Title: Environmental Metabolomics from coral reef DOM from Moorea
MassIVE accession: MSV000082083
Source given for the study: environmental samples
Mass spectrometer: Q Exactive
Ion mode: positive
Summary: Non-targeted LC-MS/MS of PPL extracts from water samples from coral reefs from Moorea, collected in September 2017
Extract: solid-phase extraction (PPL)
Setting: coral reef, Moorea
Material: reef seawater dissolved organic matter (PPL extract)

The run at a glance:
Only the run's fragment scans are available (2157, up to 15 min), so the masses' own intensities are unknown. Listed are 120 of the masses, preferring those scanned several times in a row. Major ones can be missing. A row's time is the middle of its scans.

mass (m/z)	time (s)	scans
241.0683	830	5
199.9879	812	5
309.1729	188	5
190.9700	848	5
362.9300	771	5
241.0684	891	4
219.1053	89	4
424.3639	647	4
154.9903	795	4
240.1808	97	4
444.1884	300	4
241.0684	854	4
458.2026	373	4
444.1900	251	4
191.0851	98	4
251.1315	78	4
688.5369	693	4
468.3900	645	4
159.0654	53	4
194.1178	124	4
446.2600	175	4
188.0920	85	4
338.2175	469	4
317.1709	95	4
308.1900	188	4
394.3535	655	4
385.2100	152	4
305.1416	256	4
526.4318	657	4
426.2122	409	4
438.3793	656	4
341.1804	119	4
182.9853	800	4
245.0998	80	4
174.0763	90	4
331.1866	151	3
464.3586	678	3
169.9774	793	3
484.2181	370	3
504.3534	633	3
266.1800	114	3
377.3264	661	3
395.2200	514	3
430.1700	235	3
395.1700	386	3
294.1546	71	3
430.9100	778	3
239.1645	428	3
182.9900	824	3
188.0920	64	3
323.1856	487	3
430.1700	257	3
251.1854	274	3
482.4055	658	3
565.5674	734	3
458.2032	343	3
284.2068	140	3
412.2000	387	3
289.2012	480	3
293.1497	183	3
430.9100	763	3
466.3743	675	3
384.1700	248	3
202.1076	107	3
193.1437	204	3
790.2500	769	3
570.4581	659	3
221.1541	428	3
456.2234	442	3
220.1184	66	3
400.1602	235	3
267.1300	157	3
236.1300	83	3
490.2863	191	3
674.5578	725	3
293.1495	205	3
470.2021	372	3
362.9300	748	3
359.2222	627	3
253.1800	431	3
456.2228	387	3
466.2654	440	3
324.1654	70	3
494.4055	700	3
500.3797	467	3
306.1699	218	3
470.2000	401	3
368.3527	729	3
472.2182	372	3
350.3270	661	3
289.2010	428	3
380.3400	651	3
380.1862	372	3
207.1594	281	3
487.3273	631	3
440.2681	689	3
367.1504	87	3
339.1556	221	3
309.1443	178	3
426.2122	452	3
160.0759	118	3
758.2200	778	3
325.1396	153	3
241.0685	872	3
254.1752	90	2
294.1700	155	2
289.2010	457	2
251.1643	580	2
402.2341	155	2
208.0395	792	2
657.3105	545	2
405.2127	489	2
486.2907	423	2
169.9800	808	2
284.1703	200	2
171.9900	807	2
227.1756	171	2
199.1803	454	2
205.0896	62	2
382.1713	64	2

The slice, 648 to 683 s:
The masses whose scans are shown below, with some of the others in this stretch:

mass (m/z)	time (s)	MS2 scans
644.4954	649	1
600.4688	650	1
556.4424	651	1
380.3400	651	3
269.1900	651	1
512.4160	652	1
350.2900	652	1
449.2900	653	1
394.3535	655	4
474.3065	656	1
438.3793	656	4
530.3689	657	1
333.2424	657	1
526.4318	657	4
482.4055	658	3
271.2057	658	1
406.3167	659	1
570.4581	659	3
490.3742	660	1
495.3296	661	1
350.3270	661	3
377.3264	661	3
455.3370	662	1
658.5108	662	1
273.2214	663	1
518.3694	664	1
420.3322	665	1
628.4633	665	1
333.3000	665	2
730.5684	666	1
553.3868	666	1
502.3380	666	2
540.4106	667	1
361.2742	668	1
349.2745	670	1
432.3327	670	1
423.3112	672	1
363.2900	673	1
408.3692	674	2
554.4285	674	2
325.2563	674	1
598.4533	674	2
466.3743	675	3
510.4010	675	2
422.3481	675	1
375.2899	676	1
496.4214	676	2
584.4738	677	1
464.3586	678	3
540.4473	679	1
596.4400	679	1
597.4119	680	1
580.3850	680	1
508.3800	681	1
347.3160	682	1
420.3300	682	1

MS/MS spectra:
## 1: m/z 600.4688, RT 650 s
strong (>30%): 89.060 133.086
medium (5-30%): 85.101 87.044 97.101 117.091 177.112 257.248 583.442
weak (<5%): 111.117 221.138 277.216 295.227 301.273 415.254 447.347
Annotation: Likely formula C30H62O10 ([M+NH4]+, ion C30H66NO10+). Confidence 0.96. Class: Organooxygen compounds.
Assigned peaks: 583.442 C30H63O10+ (NH3 lost) | 301.273 C18H37O3+ | 257.248 C16H33O2+ | 177.112 C8H17O4+ | 133.086 C6H13O3+ | 117.091 C6H13O2+ | 97.101 C7H13+ | 89.060 C4H9O2+ | 87.044 C4H7O2+ | 85.101 C6H13+
Ranked candidates for C30H62O10 [M+NH4]+: 0.51 CCCCCCCCCCOCC(C)OCC(C)OCCOCCOCCOCCOCCOCCOCCO | 0.03 Polidocanol, CCCCCCCCCCCCOCCOCCOCCOCCOCCOCCOCCOCCOCCO | 0.46 not listed

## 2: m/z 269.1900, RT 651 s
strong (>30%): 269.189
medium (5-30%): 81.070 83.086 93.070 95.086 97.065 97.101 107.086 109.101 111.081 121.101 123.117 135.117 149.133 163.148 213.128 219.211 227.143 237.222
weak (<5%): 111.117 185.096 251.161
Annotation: Composition C19H25O+; not identified further. Confidence 1.00.
Assigned peaks: 269.189 C19H25O+ (precursor) | 227.143 C16H19O+ (C3H6 lost) | 213.128 C15H17O+ (C4H8 lost) | 185.096 C13H13O+ (C6H12 lost) | 163.148 C12H19+ (C7H6O lost) | 149.133 C11H17+ (C8H8O lost) | 135.117 C10H15+ (C9H10O lost) | 123.117 C9H15+ (C10H10O lost) | 121.101 C9H13+ (C10H12O lost) | 111.117 C8H15+ (C11H10O lost) | 111.081 C7H11O+ (C12H14 lost) | 109.101 C8H13+ (C11H12O lost) | 107.086 C8H11+ (C11H14O lost) | 97.101 C7H13+ (C12H12O lost) | 97.065 C6H9O+ (C13H16 lost) | 95.086 C7H11+ (C12H14O lost) | 93.070 C7H9+ (C12H16O lost) | 83.086 C6H11+ (C13H14O lost) | 81.070 C6H9+ (C13H16O lost)

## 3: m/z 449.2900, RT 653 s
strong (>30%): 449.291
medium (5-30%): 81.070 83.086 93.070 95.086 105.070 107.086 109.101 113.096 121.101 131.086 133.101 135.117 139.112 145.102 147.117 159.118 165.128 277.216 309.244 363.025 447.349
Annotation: Composition C26H41O6+; not identified further. Confidence 0.91.
Assigned peaks: 449.291 C26H41O6+ (precursor) | 277.216 C18H29O2+ (C8H12O4 lost) | 165.128 C11H17O+ | 159.118 C12H15+ | 147.117 C11H15+ | 145.102 C11H13+ | 139.112 C9H15O+ | 135.117 C10H15+ | 133.101 C10H13+ | 131.086 C10H11+ | 121.101 C9H13+ | 113.096 C7H13O+ | 109.101 C8H13+ | 107.086 C8H11+ | 105.070 C8H9+ | 95.086 C7H11+ | 93.070 C7H9+ | 83.086 C6H11+ | 81.070 C6H9+

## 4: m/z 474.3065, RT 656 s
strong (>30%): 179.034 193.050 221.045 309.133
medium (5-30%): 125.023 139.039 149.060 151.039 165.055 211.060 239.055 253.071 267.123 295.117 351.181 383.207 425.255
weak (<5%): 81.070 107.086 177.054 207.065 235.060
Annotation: Likely formula C24H40O8 ([M+NH4]+, ion C24H44NO8+). Confidence 0.95.
Assigned peaks: 425.255 C23H37O7+ | 253.071 C12H13O6+ | 239.055 C11H11O6+ | 221.045 C11H9O5+ | 211.060 C10H11O5+ | 207.065 C11H11O4+ | 193.050 C10H9O4+ | 179.034 C9H7O4+ | 177.054 C10H9O3+ | 165.055 C9H9O3+ | 151.039 C8H7O3+ | 149.060 C9H9O2+ | 139.039 C7H7O3+ | 125.023 C6H5O3+

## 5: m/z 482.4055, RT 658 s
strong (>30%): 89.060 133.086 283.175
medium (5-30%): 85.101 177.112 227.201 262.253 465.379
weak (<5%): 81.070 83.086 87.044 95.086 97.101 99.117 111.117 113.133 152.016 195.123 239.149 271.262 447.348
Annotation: Likely formula C25H52O7 ([M+NH4]+, ion C25H56NO7+). Confidence 0.97. Class: Organooxygen compounds.
Assigned peaks: 465.379 C25H53O7+ (NH3 lost) | 283.175 C12H27O7+ (C13H29N lost) | 262.253 C18H32N+ | 239.149 C10H23O6+ | 227.201 C14H27O2+ | 85.101 C6H13+

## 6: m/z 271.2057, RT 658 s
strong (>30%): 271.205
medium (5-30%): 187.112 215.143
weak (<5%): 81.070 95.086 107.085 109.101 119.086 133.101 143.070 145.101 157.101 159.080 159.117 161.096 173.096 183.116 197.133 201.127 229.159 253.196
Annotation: Composition C19H27O+; not identified further. Confidence 1.00.
Assigned peaks: 271.205 C19H27O+ (precursor) | 253.196 C19H25+ (H2O lost) | 229.159 C16H21O+ (C3H6 lost) | 215.143 C15H19O+ (C4H8 lost) | 201.127 C14H17O+ (C5H10 lost) | 197.133 C15H17+ (C4H10O lost) | 187.112 C13H15O+ (C6H12 lost) | 183.116 C14H15+ (C5H12O lost) | 173.096 C12H13O+ (C7H14 lost) | 159.117 C12H15+ (C7H12O lost) | 159.080 C11H11O+ (C8H16 lost) | 157.101 C12H13+ (C7H14O lost) | 145.101 C11H13+ (C8H14O lost) | 133.101 C10H13+ (C9H14O lost) | 119.086 C9H11+ (C10H16O lost) | 109.101 C8H13+ (C11H14O lost) | 107.085 C8H11+ (C11H16O lost) | 95.086 C7H11+ (C12H16O lost) | 81.070 C6H9+ (C13H18O lost)

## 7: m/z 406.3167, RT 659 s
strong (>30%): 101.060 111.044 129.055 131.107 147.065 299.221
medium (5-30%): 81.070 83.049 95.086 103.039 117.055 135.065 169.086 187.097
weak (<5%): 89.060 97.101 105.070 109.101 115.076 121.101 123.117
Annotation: Likely formula C21H40O6 ([M+NH4]+, ion C21H44NO6+). Confidence 0.98.
Assigned peaks: 187.097 C9H15O4+ | 169.086 C9H13O3+ | 147.065 C6H11O4+ | 135.065 C5H11O4+ | 131.107 C7H15O2+ | 129.055 C6H9O3+ | 117.055 C5H9O3+ | 111.044 C6H7O2+ | 109.101 C8H13+ | 103.039 C4H7O3+ | 101.060 C5H9O2+ | 95.086 C7H11+ | 83.049 C5H7O+ | 81.070 C6H9+

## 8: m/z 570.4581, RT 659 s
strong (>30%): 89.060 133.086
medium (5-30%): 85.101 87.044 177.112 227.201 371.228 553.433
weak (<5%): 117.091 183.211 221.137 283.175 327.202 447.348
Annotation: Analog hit: Polidocanol | CCCCCCCCCCCCOCCOCCOCCOCCOCCOCCOCCOCCOCCO | [M+NH4]+ | delta -30.0106 | -CH2O. Ion C29H64NO9+, neutral C29H60O9. The link is tentative.
Assigned peaks: 553.433 C29H61O9+ (NH3 lost) | 371.228 C16H35O9+ (C13H29N lost) | 327.202 C14H31O8+ | 283.175 C12H27O7+ | 183.211 C13H27+ | 177.112 C8H17O4+ | 133.086 C6H13O3+ | 117.091 C6H13O2+ | 89.060 C4H9O2+ | 87.044 C4H7O2+ | 85.101 C6H13+

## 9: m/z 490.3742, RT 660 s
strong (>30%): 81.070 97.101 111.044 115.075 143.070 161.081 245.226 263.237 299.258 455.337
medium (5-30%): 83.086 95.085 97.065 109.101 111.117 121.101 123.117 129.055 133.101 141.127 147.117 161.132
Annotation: Tentatively CCCCCCCCC(O)C(CCCCCCCC(=O)OCC)OC(=O)CCCCC(=O)O or a related isomer (C26H48O7, [M+NH4]+). Confidence 0.50.
Assigned peaks: 455.337 C26H47O6+ (H2O + NH3 lost) | 299.258 C18H35O3+ (C8H17NO4 lost) | 263.237 C18H31O+ | 245.226 C18H29+ | 161.132 C12H17+ | 161.081 C7H13O4+ | 147.117 C11H15+ | 143.070 C7H11O3+ | 141.127 C9H17O+ | 133.101 C10H13+ | 129.055 C6H9O3+ | 123.117 C9H15+ | 121.101 C9H13+ | 115.075 C6H11O2+ | 111.117 C8H15+ | 111.044 C6H7O2+ | 109.101 C8H13+ | 97.101 C7H13+ | 97.065 C6H9O+ | 95.085 C7H11+ | 83.086 C6H11+ | 81.070 C6H9+

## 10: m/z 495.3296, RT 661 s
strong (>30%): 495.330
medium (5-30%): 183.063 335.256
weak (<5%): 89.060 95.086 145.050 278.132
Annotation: Comes out with scan 9, and the two masses fit one molecule, C26H48O7, as [M+NH4]+ there and [M+Na]+ here. The ion is then C26H48NaO7+.
Assigned peaks: 495.330 C26H48NaO7+ (precursor) | 335.256 C19H36NaO3+ (C7H12O4 lost) | 183.063 C7H12NaO4+ | 145.050 C6H9O4+

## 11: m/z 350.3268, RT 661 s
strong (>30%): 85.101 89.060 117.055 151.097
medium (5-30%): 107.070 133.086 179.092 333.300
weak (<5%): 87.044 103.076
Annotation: Likely formula C19H40O4 ([M+NH4]+, ion C19H44NO4+). Confidence 0.99.
Assigned peaks: 333.300 C19H41O4+ (NH3 lost) | 151.097 C6H15O4+ (C13H29N lost) | 117.055 C5H9O3+ | 107.070 C4H11O3+ | 85.101 C6H13+
Ranked candidates for C19H40O4 [M+NH4]+: 0.48 2-[2-(2-tridecoxyethoxy)ethoxy]ethanol, CCCCCCCCCCCCCOCCOCCOCCO | 0.52 not listed

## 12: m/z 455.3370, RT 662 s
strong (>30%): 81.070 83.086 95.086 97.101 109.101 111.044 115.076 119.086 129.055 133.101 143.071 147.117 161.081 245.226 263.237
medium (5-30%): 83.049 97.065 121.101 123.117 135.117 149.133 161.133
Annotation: Appears at about the same time as scan 9, and the two masses fit one molecule, C26H48O7, as [M+NH4]+ there and [M+H-H2O]+ here. So this ion is probably C26H47O6+.
Assigned peaks: 263.237 C18H31O+ (C8H16O5 lost) | 245.226 C18H29+ | 161.133 C12H17+ | 161.081 C7H13O4+ | 149.133 C11H17+ | 147.117 C11H15+ | 143.071 C7H11O3+ | 135.117 C10H15+ | 133.101 C10H13+ | 129.055 C6H9O3+ | 123.117 C9H15+ | 121.101 C9H13+ | 119.086 C9H11+ | 115.076 C6H11O2+ | 111.044 C6H7O2+ | 109.101 C8H13+ | 97.101 C7H13+ | 97.065 C6H9O+ | 95.086 C7H11+ | 83.086 C6H11+ | 83.049 C5H7O+ | 81.070 C6H9+

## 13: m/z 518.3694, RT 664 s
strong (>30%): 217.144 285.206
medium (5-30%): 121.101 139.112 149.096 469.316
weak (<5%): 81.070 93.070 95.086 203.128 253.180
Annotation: Likely formula C27H48O8 ([M+NH4]+, ion C27H52NO8+). Confidence 1.00.
Assigned peaks: 469.316 C26H45O7+ | 285.206 C16H29O4+ | 253.180 C15H25O3+ | 217.144 C11H21O4+ | 203.128 C10H19O4+ | 149.096 C10H13O+ | 139.112 C9H15O+ | 121.101 C9H13+ | 81.070 C6H9+

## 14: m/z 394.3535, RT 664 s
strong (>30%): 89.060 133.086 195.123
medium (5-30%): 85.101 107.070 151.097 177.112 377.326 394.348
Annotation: Likely formula C21H44O5 ([M+NH4]+, ion C21H48NO5+). Confidence 0.98.
Assigned peaks: 377.326 C21H45O5+ (NH3 lost) | 195.123 C8H19O5+ (C13H29N lost) | 151.097 C6H15O4+ | 107.070 C4H11O3+ | 85.101 C6H13+
Ranked candidates for C21H44O5 [M+NH4]+: 0.13 2-[2-[2-(2-tridecoxyethoxy)ethoxy]ethoxy]ethanol, CCCCCCCCCCCCCOCCOCCOCCOCCO | 0.06 2-[2-[2-(2-tridecan-7-yloxyethoxy)ethoxy]ethoxy]ethanol, CCCCCCC(CCCCCC)OCCOCCOCCOCCO | 0.04 CCCCCCCCCCCC(C)OCCOCCOCCOCCO (in silico) | 0.77 not listed

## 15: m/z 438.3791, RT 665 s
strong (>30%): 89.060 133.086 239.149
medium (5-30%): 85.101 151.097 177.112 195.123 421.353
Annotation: Likely formula C23H48O6 ([M+NH4]+, ion C23H52NO6+). Confidence 0.98.
Assigned peaks: 421.353 C23H49O6+ (NH3 lost) | 239.149 C10H23O6+ (C13H29N lost) | 195.123 C8H19O5+ | 151.097 C6H15O4+ | 85.101 C6H13+

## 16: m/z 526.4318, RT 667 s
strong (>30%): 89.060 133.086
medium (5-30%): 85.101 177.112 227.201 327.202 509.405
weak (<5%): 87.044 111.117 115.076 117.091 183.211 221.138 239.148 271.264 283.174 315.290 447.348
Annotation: Likely formula C27H56O8 ([M+NH4]+, ion C27H60NO8+). Confidence 0.97.
Assigned peaks: 509.405 C27H57O8+ (NH3 lost) | 327.202 C14H31O8+ (C13H29N lost) | 227.201 C14H27O2+ | 117.091 C6H13O2+ | 85.101 C6H13+
Ranked candidates for C27H56O8 [M+NH4]+: 0.19 CCCCCCCCCCCCCOCCOCCOCCOCCOCCOCCOCCO | 0.10 CCCCCCCCCCCC(C)OCCOCCOCCOCCOCCOCCOCCO (in silico) | 0.71 not listed

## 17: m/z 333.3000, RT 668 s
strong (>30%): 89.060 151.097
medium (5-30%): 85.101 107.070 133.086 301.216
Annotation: Appears at about the same time as scan 11, and the two masses fit one molecule, C19H40O4, as [M+NH4]+ there and [M+H]+ here. Tentatively 2-[2-(2-tridecoxyethoxy)ethoxy]ethanol, CCCCCCCCCCCCCOCCOCCOCCO or a related isomer (C19H40O4, [M+H]+). Confidence 0.61.
Assigned peaks: 151.097 C6H15O4+ (C13H26 lost) | 107.070 C4H11O3+ | 85.101 C6H13+

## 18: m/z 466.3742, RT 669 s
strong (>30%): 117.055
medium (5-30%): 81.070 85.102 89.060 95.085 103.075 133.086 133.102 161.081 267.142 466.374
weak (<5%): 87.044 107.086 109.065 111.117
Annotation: Tentatively CCCCCCCCCCCCCOCCOCCOCCOCCOCC(=O)OC or a related isomer (C24H48O7, [M+NH4]+). Confidence 0.59.
Assigned peaks: 466.374 C24H52NO7+ (precursor) | 161.081 C7H13O4+ | 133.102 C10H13+ | 117.055 C5H9O3+ | 111.117 C8H15+ | 109.065 C7H9O+ | 107.086 C8H11+ | 103.075 C5H11O2+ | 95.085 C7H11+ | 87.044 C4H7O2+ | 85.102 C6H13+ | 81.070 C6H9+

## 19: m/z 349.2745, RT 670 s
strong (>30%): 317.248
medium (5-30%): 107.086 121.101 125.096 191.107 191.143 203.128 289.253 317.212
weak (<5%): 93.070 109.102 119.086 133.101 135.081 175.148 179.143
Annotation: Composition C22H37O3+; not identified further. Confidence 1.00.
Assigned peaks: 317.248 C21H33O2+ (CH4O lost) | 289.253 C20H33O+ (C2H4O2 lost) | 191.143 C13H19O+ (C9H18O2 lost) | 191.107 C12H15O2+ (C10H22O lost) | 175.148 C13H19+ (C9H18O3 lost) | 135.081 C9H11O+ | 133.101 C10H13+ | 125.096 C8H13O+ | 121.101 C9H13+ | 119.086 C9H11+ | 107.086 C8H11+

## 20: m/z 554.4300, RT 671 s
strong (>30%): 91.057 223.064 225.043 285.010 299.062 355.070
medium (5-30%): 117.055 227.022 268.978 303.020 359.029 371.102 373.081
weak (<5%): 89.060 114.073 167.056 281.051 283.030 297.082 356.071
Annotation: Reads as siloxane background ion. Confidence 0.95.

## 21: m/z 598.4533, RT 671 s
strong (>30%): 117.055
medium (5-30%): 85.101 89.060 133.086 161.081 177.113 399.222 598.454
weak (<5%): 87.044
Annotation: Tentatively CCCCCCCCCCCCCOCCOCCOCCOCCOCCOCCOCCOCC(=O)OC or a related isomer (C30H60O10, [M+NH4]+). Confidence 0.62.
Assigned peaks: 598.454 C30H64NO10+ (precursor) | 399.222 C17H35O10+ (C13H29N lost) | 177.113 C8H17O4+ | 161.081 C7H13O4+ | 133.086 C6H13O3+ | 117.055 C5H9O3+ | 89.060 C4H9O2+ | 85.101 C6H13+

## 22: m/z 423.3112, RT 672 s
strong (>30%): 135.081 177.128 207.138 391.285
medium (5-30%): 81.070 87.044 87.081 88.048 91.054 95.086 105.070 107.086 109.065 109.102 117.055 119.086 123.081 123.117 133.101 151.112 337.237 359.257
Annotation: Composition C25H43O5+; not identified further. Confidence 0.97.
Assigned peaks: 391.285 C24H39O4+ (CH4O lost) | 337.237 C20H33O4+ (C5H10O lost) | 207.138 C13H19O2+ | 177.128 C12H17O+ | 151.112 C10H15O+ | 135.081 C9H11O+ | 133.101 C10H13+ | 123.117 C9H15+ | 123.081 C8H11O+ | 119.086 C9H11+ | 117.055 C5H9O3+ | 109.102 C8H13+ | 109.065 C7H9O+ | 107.086 C8H11+ | 105.070 C8H9+ | 95.086 C7H11+ | 91.054 C7H7+ | 87.081 C5H11O+ | 87.044 C4H7O2+ | 81.070 C6H9+

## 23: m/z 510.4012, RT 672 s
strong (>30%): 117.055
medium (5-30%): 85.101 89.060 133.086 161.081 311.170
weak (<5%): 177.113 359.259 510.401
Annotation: Tentatively CCCCCCCCCCCCCOCCOCCOCCOCCOCCOCC(=O)OC or a related isomer (C26H52O8, [M+NH4]+). Confidence 0.52.
Assigned peaks: 510.401 C26H56NO8+ (precursor) | 311.170 C13H27O8+ (C13H29N lost) | 161.081 C7H13O4+ | 133.086 C6H13O3+ | 117.055 C5H9O3+ | 89.060 C4H9O2+ | 85.101 C6H13+

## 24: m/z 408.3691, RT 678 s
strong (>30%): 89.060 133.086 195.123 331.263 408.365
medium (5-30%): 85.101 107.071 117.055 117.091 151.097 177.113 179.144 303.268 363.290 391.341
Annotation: Low-mass fragments fit 151.097 C6H15O4+, 133.086 C6H13O3+, 117.091 C6H13O2+, 117.055 C5H9O3+, 107.071 C4H11O3+, 89.060 C4H9O2+, 85.101 C6H13+. Possible markers: 133.086 (polyethylene glycol unit), 89.060 (polyethylene glycol unit).

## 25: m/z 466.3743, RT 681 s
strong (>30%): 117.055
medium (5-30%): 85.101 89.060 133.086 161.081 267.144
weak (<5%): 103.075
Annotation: Tentatively CCCCCCCCCCCCCOCCOCCOCCOCCOCC(=O)OC or a related isomer (C24H48O7, [M+NH4]+). Confidence 0.62. Class: Carboxylic acids and derivatives.
Assigned peaks: 267.144 C11H23O7+ (C13H29N lost) | 161.081 C7H13O4+ | 117.055 C5H9O3+ | 85.101 C6H13+

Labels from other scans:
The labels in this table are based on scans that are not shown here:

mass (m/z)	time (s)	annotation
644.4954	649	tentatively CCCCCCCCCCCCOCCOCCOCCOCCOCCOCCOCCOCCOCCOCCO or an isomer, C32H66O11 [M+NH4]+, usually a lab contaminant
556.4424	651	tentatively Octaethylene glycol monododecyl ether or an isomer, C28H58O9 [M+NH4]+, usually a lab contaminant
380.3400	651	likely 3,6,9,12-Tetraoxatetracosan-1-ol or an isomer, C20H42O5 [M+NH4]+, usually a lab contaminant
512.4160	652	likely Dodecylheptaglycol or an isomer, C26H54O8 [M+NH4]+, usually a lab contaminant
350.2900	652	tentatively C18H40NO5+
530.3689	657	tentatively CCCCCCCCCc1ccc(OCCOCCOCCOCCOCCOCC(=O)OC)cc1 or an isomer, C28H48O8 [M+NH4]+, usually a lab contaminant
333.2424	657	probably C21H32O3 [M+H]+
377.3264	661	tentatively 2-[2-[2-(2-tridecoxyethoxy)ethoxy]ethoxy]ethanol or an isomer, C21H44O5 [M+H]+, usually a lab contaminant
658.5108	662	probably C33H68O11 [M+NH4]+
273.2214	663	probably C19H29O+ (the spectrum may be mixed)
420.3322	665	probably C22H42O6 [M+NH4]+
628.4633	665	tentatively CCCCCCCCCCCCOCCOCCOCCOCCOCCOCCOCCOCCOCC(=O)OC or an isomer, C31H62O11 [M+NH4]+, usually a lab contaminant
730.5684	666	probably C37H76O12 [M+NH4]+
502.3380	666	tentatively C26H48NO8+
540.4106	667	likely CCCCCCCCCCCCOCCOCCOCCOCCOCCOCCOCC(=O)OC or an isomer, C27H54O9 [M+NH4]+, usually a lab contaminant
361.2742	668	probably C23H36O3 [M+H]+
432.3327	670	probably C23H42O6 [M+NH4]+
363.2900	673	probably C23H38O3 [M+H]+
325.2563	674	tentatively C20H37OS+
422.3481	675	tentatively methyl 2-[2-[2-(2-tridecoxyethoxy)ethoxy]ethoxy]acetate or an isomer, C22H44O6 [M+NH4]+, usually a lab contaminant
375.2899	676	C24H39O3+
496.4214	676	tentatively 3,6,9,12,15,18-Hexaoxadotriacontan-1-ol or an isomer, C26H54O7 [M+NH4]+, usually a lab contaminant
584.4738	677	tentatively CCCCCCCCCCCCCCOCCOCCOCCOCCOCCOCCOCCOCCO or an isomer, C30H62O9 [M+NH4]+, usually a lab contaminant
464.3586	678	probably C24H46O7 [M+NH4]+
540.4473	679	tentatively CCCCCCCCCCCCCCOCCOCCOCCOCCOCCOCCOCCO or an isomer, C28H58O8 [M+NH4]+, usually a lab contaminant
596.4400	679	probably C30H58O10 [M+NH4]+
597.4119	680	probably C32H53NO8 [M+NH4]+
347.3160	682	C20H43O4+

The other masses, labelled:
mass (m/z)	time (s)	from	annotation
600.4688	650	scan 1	probably C30H62O10 [M+NH4]+, in a PEG-type series, so probably a contaminant
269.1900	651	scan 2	C19H25O+
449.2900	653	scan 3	C26H41O6+
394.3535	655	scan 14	probably C21H44O5 [M+NH4]+, in a PEG-type series, so probably a contaminant
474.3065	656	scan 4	probably C24H40O8 [M+NH4]+
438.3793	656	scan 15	probably C23H48O6 [M+NH4]+, in a PEG-type series, so probably a contaminant
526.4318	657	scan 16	probably C27H56O8 [M+NH4]+, in a PEG-type series, so probably a contaminant
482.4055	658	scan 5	probably C25H52O7 [M+NH4]+, in a PEG-type series, so probably a contaminant
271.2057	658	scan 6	C19H27O+
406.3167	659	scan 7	probably C21H40O6 [M+NH4]+
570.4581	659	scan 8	probably C29H60O9 [M+NH4]+, in a PEG-type series, so probably a contaminant
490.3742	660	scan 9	tentatively CCCCCCCCC(O)C(CCCCCCCC(=O)OCC)OC(=O)CCCCC(=O)O or an isomer, C26H48O7 [M+NH4]+
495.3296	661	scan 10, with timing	probably [M+Na]+ of the molecule that gives 490.3742 (C26H48O7)
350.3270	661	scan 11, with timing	probably [M+NH4]+ of the molecule that gives 333.3000 (tentatively 2-[2-(2-tridecoxyethoxy)ethoxy]ethanol or an isomer), usually a lab contaminant
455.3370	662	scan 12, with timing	probably [M+H-H2O]+ of the molecule that gives 490.3742 (C26H48O7)
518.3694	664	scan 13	probably C27H48O8 [M+NH4]+
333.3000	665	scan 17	tentatively 2-[2-(2-tridecoxyethoxy)ethoxy]ethanol or an isomer, C19H40O4 [M+H]+, usually a lab contaminant
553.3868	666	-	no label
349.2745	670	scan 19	C22H37O3+
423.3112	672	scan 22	C25H43O5+
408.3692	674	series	probably a PEG-type polymer or detergent, in a series 44.026 Da apart in neutral mass
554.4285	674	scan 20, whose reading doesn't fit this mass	probably a PEG-type polymer or detergent, in a series 44.026 Da apart in neutral mass
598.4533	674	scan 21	tentatively CCCCCCCCCCCCCOCCOCCOCCOCCOCCOCCOCCOCC(=O)OC or an isomer, C30H60O10 [M+NH4]+, usually a lab contaminant
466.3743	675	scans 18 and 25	tentatively CCCCCCCCCCCCCOCCOCCOCCOCCOCC(=O)OC or an isomer, C24H48O7 [M+NH4]+, usually a lab contaminant
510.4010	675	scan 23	tentatively CCCCCCCCCCCCCOCCOCCOCCOCCOCCOCC(=O)OC or an isomer, C26H52O8 [M+NH4]+, usually a lab contaminant
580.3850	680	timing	probably [M+H]+ of the molecule that gives 597.4119 (C32H53NO8)
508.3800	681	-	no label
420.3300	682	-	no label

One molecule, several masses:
- At 660 s, 3 masses probably come from one molecule, tentatively CCCCCCCCC(O)C(CCCCCCCC(=O)OCC)OC(=O)CCCCC(=O)O or an isomer (C26H48O7): 490.3742 [M+NH4]+, 495.3296 [M+Na]+ and 455.3370 [M+H-H2O]+.
- At 665 s, 2 masses probably come from one molecule, tentatively 2-[2-(2-tridecoxyethoxy)ethoxy]ethanol or an isomer (C19H40O4), usually a lab contaminant: 333.3000 [M+H]+ and 350.3270 [M+NH4]+.
- At 680 s, 2 masses probably come from one molecule, C32H53NO8: 597.4119 [M+NH4]+ and 580.3850 [M+H]+.